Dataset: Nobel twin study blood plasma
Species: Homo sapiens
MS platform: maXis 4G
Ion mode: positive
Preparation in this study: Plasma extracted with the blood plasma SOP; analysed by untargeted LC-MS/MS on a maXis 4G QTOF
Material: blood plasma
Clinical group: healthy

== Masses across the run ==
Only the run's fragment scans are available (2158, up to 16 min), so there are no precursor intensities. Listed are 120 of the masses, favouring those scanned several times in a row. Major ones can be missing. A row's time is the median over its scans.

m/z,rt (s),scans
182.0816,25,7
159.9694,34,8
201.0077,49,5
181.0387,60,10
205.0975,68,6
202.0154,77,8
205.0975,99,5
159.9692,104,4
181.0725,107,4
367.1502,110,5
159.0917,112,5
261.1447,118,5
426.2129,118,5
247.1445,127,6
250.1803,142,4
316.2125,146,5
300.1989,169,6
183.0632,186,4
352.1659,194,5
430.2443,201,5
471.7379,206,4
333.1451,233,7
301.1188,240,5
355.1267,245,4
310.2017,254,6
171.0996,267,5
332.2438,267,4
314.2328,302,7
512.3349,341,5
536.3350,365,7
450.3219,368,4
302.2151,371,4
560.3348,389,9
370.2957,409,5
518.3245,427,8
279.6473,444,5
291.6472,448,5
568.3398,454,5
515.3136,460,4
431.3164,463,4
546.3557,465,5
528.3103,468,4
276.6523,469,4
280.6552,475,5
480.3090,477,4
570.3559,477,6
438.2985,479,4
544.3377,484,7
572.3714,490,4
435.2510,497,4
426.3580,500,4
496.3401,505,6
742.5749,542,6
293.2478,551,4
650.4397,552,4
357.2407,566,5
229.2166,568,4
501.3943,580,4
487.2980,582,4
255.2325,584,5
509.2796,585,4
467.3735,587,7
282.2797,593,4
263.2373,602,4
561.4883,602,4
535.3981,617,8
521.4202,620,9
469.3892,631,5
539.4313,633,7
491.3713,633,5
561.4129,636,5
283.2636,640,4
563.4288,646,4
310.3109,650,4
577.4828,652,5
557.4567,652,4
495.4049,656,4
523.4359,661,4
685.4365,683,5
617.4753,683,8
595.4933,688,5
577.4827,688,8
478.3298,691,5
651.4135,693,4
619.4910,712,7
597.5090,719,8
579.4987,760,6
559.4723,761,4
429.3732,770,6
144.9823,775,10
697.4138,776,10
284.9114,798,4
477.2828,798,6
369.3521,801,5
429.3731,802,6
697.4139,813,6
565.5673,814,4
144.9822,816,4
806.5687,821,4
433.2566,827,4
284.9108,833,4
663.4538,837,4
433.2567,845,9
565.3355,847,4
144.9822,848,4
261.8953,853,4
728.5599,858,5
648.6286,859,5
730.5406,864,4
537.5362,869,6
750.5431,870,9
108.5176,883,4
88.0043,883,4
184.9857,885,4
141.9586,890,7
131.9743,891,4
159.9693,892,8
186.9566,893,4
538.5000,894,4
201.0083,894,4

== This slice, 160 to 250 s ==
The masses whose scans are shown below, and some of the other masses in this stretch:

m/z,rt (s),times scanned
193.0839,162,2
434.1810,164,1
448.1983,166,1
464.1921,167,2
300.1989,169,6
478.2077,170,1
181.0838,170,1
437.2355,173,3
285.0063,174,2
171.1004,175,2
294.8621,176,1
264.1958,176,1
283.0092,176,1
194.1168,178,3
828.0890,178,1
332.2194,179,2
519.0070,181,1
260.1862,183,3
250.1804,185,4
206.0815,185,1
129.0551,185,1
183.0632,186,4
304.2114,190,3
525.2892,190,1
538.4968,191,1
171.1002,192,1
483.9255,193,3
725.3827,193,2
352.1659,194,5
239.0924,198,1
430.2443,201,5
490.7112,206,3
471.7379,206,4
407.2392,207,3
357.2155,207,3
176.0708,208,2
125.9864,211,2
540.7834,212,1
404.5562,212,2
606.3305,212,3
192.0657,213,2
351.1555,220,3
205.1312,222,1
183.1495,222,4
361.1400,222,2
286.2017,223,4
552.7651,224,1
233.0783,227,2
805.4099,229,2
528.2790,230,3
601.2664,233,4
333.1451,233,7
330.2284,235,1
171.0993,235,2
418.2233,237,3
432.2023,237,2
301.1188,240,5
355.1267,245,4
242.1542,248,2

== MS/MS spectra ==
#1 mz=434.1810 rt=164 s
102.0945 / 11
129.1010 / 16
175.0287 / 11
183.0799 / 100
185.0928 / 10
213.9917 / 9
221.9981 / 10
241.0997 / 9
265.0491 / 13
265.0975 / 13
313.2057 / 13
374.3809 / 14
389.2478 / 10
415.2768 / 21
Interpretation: Best ion formula, uncertain: C22H28NO8+.

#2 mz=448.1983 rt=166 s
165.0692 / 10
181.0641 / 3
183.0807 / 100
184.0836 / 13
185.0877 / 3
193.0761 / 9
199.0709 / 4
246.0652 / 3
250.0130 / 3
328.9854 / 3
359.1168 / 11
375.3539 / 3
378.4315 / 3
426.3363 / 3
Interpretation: Best ion formula, uncertain: C23H30NO8+. A better scan would help confirm this.
Peaks:
183.0807 C13H11O+
165.0692 C13H9+

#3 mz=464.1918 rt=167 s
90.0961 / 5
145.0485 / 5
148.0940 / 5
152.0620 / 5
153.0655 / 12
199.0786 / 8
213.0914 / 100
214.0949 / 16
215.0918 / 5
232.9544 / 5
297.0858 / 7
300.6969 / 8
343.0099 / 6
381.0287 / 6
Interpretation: Best ion formula, uncertain: C23H30NO9+.
Peaks:
215.0918 C10H15O5+
213.0914 C14H13O2+

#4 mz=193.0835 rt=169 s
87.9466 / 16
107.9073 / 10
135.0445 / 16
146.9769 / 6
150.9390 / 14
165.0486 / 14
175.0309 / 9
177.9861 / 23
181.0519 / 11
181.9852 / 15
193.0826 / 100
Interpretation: Best ion formula, uncertain: C9H14NaO3+. Another ion of the same compound would help confirm this.

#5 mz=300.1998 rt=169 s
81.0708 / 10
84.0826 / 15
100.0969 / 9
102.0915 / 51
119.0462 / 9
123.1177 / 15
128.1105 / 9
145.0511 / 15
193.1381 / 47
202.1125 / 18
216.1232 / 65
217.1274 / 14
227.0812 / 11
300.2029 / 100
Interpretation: Small ions: 102.0915 C5H12NO+. No confident formula. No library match.

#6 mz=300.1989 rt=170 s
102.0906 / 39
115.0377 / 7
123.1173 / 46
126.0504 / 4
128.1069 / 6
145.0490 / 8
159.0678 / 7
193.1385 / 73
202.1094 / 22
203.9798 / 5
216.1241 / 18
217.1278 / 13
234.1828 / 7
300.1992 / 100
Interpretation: Small ions: 128.1069 C7H14NO+, 123.1173 C9H15+. No confident formula. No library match.

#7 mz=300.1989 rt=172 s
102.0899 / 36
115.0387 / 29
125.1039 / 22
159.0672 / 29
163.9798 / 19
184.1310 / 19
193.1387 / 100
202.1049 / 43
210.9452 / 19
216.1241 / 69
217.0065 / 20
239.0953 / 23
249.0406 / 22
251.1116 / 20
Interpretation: No confident formula. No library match.

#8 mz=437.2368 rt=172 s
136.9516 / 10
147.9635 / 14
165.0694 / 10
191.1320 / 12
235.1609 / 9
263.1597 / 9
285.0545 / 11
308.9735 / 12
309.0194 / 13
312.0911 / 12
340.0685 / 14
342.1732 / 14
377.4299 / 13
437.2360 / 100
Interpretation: Best ion formula, uncertain: C18H38NaO10+. Another ion of the same compound would help confirm this.

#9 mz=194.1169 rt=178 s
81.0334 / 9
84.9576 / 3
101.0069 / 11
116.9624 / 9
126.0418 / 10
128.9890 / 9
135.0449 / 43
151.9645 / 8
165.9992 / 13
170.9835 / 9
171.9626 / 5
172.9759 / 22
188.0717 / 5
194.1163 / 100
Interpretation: Best ion formula, uncertain: C11H16NO2+. A better scan would help confirm this.

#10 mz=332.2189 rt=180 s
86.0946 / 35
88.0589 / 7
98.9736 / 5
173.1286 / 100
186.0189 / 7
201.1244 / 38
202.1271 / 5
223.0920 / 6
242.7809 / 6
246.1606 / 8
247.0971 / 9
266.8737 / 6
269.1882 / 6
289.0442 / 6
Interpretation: Ion C15H30N3O5+, likely [M+H]+ of C15H29N3O5; structure open. A better scan would help confirm this.
Ranked candidates for C15H29N3O5 [M+H]+:
23% Ser-Leu-Leu, CC(C)CC(NC(=O)C(CC(C)C)NC(=O)C(N)CO)C(=O)O
9% Ser-Ile-Ile, CCC(C)C(NC(=O)C(NC(=O)C(N)CO)C(C)CC)C(=O)O
7% Ser-Ile-Leu, CCC(C)C(NC(=O)C(N)CO)C(=O)NC(CC(C)C)C(=O)O
5% Ser-Leu-Ile, CCC(C)C(NC(=O)C(CC(C)C)NC(=O)C(N)CO)C(=O)O
5% Thr-Val-Leu, CC(C)CC(NC(=O)C(NC(=O)C(N)C(C)O)C(C)C)C(=O)O
51% not listed
Peaks:
246.1606 C14H20N3O+
201.1244 C9H17N2O3+ loss of C6H13NO2
173.1286 C8H17N2O2+ loss of C7H13NO3

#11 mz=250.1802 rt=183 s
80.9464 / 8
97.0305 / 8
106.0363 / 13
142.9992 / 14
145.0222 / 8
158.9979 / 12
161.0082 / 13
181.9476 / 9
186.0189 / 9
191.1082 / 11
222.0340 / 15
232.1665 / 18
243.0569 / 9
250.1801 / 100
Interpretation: Best ion formula, uncertain: C15H24NO2+.

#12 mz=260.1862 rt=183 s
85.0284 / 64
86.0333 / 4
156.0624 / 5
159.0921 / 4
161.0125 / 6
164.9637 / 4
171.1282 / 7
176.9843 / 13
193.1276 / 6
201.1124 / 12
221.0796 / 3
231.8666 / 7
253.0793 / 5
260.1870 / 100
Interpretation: Best ion formula, uncertain: C13H26NO4+.
Peaks:
260.1870 precursor
201.1124 C10H17O4+ loss of C3H9N
85.0284 C4H5O2+ loss of C9H21NO2

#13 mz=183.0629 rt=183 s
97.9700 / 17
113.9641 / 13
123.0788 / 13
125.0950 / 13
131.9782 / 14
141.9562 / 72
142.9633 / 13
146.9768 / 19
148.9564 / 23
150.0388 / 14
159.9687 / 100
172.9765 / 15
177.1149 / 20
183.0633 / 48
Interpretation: Likely inorganic or metal-containing ion. A better scan would help confirm this.

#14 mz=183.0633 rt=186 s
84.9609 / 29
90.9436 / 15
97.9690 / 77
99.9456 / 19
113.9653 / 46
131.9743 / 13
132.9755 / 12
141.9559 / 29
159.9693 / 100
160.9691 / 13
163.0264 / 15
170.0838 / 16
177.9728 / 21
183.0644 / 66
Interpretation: Likely inorganic or metal-containing ion. A better scan would help confirm this.

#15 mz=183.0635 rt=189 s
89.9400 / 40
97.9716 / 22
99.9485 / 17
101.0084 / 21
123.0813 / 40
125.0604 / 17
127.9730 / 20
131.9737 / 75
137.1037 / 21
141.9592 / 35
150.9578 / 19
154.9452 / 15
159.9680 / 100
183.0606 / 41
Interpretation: Likely inorganic or metal-containing ion. A better scan would help confirm this.

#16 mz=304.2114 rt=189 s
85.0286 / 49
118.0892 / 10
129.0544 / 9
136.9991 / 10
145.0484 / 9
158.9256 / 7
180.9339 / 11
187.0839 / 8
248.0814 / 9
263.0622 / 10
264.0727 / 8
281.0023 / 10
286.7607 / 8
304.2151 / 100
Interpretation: Small ions: 129.0544 C6H9O3+, 85.0286 C4H5O2+. Ranked ion formulas (unconfirmed): C15H30NO5+ 0.11. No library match.

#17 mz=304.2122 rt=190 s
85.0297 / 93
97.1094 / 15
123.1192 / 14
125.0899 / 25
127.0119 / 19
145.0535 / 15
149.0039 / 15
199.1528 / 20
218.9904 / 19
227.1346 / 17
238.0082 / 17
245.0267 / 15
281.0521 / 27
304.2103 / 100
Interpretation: The ion is C15H30NO5+. A better scan would help confirm this. Some main peaks are unassigned, so the spectrum may be mixed.

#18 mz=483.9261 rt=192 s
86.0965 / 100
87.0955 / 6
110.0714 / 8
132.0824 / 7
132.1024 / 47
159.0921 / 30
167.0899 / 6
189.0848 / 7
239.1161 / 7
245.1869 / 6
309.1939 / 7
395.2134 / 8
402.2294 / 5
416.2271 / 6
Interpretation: Small ions: 159.0921 C10H11N2+, 132.1024 C6H14NO2+, 110.0714 C5H8N3+, 86.0965 C5H12N+. No confident formula. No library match.

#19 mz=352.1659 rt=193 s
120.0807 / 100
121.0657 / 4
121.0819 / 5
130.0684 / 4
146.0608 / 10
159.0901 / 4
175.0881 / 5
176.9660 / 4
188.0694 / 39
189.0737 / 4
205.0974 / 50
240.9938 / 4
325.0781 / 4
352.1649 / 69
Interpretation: [M+H]+ of C20H21N3O3; a weak lead is H-phe-trp-oh, NC(Cc1ccccc1)C(=O)NC(Cc1c[nH]c2ccccc12)C(=O)O or something close to it. A better scan would help confirm this.
Ranked candidates for C20H21N3O3 [M+H]+:
32% H-phe-trp-oh, NC(Cc1ccccc1)C(=O)NC(Cc1c[nH]c2ccccc12)C(=O)O
68% not listed
Peaks:
352.1649 precursor
205.0974 C11H13N2O2+ loss of C9H9NO
146.0608 C9H8NO+
120.0807 C8H10N+

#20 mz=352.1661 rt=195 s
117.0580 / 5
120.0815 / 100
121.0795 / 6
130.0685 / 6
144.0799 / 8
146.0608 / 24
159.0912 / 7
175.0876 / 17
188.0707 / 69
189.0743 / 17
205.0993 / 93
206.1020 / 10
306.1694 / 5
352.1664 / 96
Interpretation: [M+H]+ of C20H21N3O3; a weak lead is H-phe-trp-oh, NC(Cc1ccccc1)C(=O)NC(Cc1c[nH]c2ccccc12)C(=O)O or something close to it. A better scan would help confirm this.
Ranked candidates for C20H21N3O3 [M+H]+:
32% H-phe-trp-oh, NC(Cc1ccccc1)C(=O)NC(Cc1c[nH]c2ccccc12)C(=O)O
68% not listed
Peaks:
352.1664 precursor
188.0707 C11H10NO2+ loss of C9H12N2O
175.0876 C10H11N2O+ loss of C10H11NO2
159.0912 C10H11N2+ loss of C10H11NO3
146.0608 C9H8NO+
144.0799 C10H10N+
120.0815 C8H10N+

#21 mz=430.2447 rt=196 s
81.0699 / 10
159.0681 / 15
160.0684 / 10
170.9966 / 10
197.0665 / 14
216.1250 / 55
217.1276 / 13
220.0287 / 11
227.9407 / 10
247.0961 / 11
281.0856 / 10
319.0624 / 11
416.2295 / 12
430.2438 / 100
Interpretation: Best ion formula, uncertain: C21H36NO8+. A better scan would help confirm this.

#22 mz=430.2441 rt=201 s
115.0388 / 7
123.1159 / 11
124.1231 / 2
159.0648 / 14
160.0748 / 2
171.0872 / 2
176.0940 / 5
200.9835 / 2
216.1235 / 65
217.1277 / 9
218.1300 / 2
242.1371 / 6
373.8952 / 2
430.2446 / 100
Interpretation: Best ion formula, uncertain: C21H36NO8+. A better scan would help confirm this.
Peaks:
430.2446 precursor
216.1235 C10H18NO4+
159.0648 C7H11O4+
123.1159 C9H15+
115.0388 C5H7O3+

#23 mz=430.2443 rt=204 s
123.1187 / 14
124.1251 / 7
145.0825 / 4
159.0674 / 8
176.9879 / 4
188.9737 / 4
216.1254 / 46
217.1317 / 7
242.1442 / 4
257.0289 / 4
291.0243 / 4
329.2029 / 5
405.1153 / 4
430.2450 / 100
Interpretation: Best ion formula, uncertain: C21H36NO8+. A better scan would help confirm this.

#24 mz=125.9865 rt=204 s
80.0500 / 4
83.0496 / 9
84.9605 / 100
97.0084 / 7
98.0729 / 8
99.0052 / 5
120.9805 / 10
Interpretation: Likely inorganic or metal-containing ion. A better scan would help confirm this.

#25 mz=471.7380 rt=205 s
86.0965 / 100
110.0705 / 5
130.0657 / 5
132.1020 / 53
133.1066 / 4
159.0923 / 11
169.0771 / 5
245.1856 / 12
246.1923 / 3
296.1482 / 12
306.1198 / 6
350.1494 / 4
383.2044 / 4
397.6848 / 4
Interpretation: Small ions: 132.1020 C6H14NO2+, 130.0657 C9H8N+, 86.0965 C5H12N+. No confident formula. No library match.

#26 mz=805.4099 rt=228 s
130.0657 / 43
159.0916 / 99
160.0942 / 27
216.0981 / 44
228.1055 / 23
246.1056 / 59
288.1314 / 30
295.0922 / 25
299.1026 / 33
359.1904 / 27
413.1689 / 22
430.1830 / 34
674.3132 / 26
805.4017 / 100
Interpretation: Small ions: 159.0916 C10H11N2+, 130.0657 C9H8N+. No confident formula. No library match.

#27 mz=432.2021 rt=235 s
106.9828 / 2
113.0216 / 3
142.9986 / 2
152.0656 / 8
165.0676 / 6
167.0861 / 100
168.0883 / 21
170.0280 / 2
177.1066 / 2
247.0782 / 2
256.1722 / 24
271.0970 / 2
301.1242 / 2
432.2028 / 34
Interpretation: Best ion formula, uncertain: C23H30NO7+. A better scan would help confirm this.
Peaks:
432.2028 precursor
167.0861 C13H11+

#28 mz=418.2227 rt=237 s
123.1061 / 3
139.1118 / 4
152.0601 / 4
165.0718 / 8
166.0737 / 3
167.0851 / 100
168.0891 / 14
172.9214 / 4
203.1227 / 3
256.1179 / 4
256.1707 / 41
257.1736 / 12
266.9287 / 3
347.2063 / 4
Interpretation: Best ion formula, uncertain: C23H32NO6+. A better scan would help confirm this.
Peaks:
167.0851 C13H11+

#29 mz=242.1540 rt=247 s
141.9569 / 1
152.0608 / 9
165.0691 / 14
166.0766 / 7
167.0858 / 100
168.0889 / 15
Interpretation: Best ion formula, uncertain: C16H20NO+. A better scan would help confirm this.
Peaks:
167.0858 C13H11+ loss of C3H9NO
165.0691 C13H9+

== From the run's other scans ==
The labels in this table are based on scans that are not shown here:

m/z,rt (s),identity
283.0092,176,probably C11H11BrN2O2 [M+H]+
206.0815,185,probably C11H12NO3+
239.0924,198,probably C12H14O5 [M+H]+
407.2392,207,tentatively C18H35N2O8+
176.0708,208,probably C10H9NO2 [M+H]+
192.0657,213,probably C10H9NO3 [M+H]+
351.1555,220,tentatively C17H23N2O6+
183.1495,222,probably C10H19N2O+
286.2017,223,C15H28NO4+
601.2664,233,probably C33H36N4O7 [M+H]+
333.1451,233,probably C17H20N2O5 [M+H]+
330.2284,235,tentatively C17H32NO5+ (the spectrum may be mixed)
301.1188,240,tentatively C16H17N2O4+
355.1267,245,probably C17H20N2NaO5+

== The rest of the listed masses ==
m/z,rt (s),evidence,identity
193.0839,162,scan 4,tentatively C9H14NaO3+
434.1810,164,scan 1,tentatively C22H28NO8+
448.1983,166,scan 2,tentatively C23H30NO8+
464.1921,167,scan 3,tentatively C23H30NO9+
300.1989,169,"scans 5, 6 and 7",unknown
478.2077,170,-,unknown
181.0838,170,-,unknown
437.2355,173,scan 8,tentatively C18H38NaO10+
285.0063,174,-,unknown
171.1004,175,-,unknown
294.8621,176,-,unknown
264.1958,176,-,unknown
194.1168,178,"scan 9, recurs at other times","tentatively C11H16NO2+ (perhaps background, or a peak's tail)"
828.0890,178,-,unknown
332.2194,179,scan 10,probably C15H29N3O5 [M+H]+
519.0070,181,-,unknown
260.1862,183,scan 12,tentatively C13H26NO4+
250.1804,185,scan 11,tentatively C15H24NO2+
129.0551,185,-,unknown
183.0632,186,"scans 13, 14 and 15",probably an inorganic or metal-containing ion
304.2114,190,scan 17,probably C15H30NO5+ (the spectrum may be mixed)
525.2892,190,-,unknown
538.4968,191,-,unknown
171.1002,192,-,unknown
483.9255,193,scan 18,unknown
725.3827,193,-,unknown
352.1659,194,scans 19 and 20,"tentatively H-phe-trp-oh or an isomer, C20H21N3O3 [M+H]+"
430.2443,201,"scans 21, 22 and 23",tentatively C21H36NO8+
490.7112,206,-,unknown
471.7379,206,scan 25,unknown
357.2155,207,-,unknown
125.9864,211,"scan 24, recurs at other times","probably an inorganic or metal-containing ion (perhaps background, or a peak's tail)"
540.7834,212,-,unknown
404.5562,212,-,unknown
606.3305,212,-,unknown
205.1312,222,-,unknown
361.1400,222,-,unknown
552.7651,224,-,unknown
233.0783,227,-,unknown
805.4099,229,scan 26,unknown
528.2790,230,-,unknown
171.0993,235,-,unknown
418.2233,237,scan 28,tentatively C23H32NO6+
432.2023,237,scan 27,tentatively C23H30NO7+
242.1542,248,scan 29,tentatively C16H20NO+